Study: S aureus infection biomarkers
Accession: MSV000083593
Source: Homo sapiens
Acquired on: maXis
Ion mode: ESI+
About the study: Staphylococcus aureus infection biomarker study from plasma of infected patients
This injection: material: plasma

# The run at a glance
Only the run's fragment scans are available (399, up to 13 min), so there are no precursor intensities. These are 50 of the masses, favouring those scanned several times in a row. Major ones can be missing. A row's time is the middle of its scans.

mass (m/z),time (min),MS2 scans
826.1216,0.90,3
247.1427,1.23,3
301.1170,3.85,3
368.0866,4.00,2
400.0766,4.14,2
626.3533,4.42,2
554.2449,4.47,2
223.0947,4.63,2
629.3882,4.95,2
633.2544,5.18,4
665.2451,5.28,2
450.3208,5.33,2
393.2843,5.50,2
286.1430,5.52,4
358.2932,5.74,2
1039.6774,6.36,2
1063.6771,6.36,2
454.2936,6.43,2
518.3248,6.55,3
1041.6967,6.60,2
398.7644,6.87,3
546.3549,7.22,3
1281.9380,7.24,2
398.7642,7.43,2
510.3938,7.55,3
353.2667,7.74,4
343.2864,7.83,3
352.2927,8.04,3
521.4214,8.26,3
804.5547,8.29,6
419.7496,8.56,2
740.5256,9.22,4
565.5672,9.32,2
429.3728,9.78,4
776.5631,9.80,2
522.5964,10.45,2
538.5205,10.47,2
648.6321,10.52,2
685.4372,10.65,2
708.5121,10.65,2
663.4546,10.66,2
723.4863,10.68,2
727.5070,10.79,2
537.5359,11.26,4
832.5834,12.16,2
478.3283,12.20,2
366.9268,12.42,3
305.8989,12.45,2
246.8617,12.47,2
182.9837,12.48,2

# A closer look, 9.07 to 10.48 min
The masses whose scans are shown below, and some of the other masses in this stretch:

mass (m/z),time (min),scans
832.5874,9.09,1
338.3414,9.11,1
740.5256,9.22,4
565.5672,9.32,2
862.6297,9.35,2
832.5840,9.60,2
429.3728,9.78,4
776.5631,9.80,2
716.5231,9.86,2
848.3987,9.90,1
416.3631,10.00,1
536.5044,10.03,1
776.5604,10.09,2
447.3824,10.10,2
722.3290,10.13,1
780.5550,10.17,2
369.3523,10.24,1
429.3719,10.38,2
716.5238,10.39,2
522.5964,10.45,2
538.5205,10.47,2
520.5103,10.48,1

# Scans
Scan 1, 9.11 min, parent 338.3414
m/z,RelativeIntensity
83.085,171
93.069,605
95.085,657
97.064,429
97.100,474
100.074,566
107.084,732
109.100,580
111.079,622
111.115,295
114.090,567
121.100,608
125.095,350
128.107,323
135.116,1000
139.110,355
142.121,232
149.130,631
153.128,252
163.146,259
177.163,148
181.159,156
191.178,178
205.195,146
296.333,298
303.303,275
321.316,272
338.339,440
Level 3: C22H43NO | [M+H]+ | FA 22:1 amide or isomer.
Fragment ions: m/z 338.339 C22H44NO+ precursor; m/z 321.316 C22H41O+ (loss of NH3); m/z 303.303 C22H39+ (loss of H2O + NH3); m/z 296.333 C20H42N+ (loss of C2H2O); m/z 181.159 C12H21O+ (loss of C10H23N); m/z 177.163 C13H21+; m/z 163.146 C12H19+; m/z 153.128 C10H17O+ (loss of C12H27N); m/z 149.130 C11H17+; m/z 142.121 C8H16NO+ (loss of C14H28); m/z 139.110 C9H15O+ (loss of C13H29N); m/z 135.116 C10H15+; m/z 128.107 C7H14NO+; m/z 125.095 C8H13O+; m/z 121.100 C9H13+; m/z 114.090 C6H12NO+; m/z 111.115 C8H15+; m/z 109.100 C8H13+; m/z 107.084 C8H11+; m/z 100.074 C5H10NO+; m/z 97.100 C7H13+; m/z 95.085 C7H11+

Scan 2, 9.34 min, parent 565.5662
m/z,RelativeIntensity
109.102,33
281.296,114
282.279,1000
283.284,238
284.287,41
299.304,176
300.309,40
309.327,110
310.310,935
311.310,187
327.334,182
[M+H]+ of C36H72N2O2; probably N-[2-(hexadecanoylamino)ethyl]octadecanamide, CCCCCCCCCCCCCCCCCC(=O)NCCNC(=O)CCCCCCCCCCCCCCC or a near isomer. Class: Fatty Acyls.
Fragment ions: m/z 327.334 C20H43N2O+; m/z 310.310 C20H40NO+; m/z 309.327 C20H41N2+; m/z 299.304 C18H39N2O+; m/z 282.279 C18H36NO+; m/z 281.296 C18H37N2+

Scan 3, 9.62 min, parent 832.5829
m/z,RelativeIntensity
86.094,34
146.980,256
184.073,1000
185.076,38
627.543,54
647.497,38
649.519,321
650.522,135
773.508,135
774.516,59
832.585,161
Tentative composition C46H84NNaO8P+.
Fragment ions: m/z 832.585 C46H84NNaO8P+ precursor; m/z 773.508 C43H75NaO8P+ (loss of C3H9N); m/z 146.980 C2H5NaO4P+

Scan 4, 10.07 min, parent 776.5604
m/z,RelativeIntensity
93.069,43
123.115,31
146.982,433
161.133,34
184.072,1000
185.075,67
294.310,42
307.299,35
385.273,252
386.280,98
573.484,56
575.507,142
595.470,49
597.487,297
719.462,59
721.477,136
Tentative composition C45H79NO7P+. Class: Glycerophospholipids.
Fragment ions: m/z 573.484 C37H65O4+; m/z 146.982 C4H4O4P+; m/z 93.069 C7H9+

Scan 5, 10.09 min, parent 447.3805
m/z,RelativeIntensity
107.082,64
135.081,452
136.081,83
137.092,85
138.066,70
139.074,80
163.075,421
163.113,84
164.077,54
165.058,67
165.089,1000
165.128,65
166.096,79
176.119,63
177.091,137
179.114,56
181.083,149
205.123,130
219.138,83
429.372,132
Ion C29H51O3+, likely [M+H]+ of C29H50O3; structure open. Class: Prenol lipids.
Fragment ions: m/z 429.372 C29H49O2+ (loss of H2O); m/z 219.138 C14H19O2+; m/z 205.123 C13H17O2+; m/z 181.083 C10H13O3+; m/z 177.091 C11H13O2+; m/z 165.128 C11H17O+; m/z 165.089 C10H13O2+; m/z 163.075 C10H11O2+; m/z 139.074 C8H11O2+; m/z 135.081 C9H11O+
Ranked candidates for C29H50O3 [M+H]+: Tocopherylquinone, CC1=C(C)C(=O)C(CCC(C)(O)CCCC(C)CCCC(C)CCCC(C)C)=C(C)C1=O: 0.50; CC1=C(C)C(=O)C2(CCC(C)CCCC(C)CCCC(C)CCCC(C)C)OC2(C)C1=O: 0.06; CC1=C(C)C2=C(CCC(C)(CCCC(C)CCCC(C)CCCC(C)C)O2)C(C)(O)C1=O: 0.06; Cc1c(O)c(C)c2c(c1CO)OC(C)(CCCC(C)CCCC(C)CCCC(C)C)CC2: 0.05; CC1=C(C)C(C)(O)C(=O)C2=C1OC(C)(CCCC(C)CCCC(C)CCCC(C)C)CC2: 0.04; none of these: 0.29

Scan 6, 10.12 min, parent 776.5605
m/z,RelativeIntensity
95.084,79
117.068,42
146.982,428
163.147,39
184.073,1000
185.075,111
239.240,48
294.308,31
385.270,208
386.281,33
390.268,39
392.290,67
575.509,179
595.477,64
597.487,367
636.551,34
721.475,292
Tentative composition C45H79NO7P+. Class: Glycerophospholipids.
Fragment ions: m/z 146.982 C4H4O4P+; m/z 117.068 C9H9+; m/z 95.084 C7H11+

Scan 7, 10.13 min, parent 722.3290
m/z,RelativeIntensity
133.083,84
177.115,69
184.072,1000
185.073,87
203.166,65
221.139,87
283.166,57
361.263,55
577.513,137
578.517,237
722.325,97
Unassigned.

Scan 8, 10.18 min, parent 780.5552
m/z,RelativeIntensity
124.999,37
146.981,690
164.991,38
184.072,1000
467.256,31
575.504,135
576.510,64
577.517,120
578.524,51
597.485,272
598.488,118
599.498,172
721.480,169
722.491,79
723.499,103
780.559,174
Tentative composition C42H80NNaO8P+. Class: Glycerophospholipids.
Fragment ions: m/z 721.480 C39H71NaO8P+ (loss of C3H9N); m/z 146.981 C2H5NaO4P+

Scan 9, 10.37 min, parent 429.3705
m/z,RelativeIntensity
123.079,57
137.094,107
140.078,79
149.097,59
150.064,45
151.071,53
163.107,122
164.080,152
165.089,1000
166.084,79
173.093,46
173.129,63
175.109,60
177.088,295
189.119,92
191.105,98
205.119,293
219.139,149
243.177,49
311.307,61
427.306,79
Tentative composition C29H49O2+.
Fragment ions: m/z 219.139 C14H19O2+; m/z 205.119 C13H17O2+; m/z 191.105 C12H15O2+; m/z 177.088 C11H13O2+; m/z 175.109 C12H15O+; m/z 165.089 C10H13O2+; m/z 149.097 C10H13O+; m/z 137.094 C9H13O+; m/z 123.079 C8H11O+

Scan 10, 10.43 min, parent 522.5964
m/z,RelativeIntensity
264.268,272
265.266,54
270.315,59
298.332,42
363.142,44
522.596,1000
Composition C36H76N+; not identified further. A better scan would help confirm this.

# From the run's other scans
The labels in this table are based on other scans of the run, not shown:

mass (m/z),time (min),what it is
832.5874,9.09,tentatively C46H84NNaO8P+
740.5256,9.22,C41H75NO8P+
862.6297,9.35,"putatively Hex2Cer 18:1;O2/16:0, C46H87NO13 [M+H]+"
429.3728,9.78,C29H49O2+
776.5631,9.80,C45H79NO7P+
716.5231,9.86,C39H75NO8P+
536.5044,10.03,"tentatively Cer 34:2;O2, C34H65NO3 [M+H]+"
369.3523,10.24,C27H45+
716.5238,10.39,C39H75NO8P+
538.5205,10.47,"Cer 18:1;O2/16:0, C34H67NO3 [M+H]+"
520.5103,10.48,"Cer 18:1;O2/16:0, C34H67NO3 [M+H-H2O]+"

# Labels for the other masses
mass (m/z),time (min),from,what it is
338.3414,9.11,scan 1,"tentatively FA 22:1 amide or an isomer, C22H43NO [M+H]+, usually a lab contaminant"
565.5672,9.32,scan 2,"likely N-[2-(hexadecanoylamino)ethyl]octadecanamide or an isomer, C36H72N2O2 [M+H]+, usually a lab contaminant"
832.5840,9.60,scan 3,tentatively C46H84NNaO8P+
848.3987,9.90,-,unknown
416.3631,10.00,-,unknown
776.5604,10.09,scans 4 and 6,tentatively C45H79NO7P+
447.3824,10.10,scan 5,probably C29H50O3 [M+H]+
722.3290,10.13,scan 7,unknown
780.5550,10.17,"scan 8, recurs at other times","tentatively C42H80NNaO8P+ (perhaps background, or a peak's tail)"
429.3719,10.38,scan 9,tentatively C29H49O2+
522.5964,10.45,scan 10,probably C36H76N+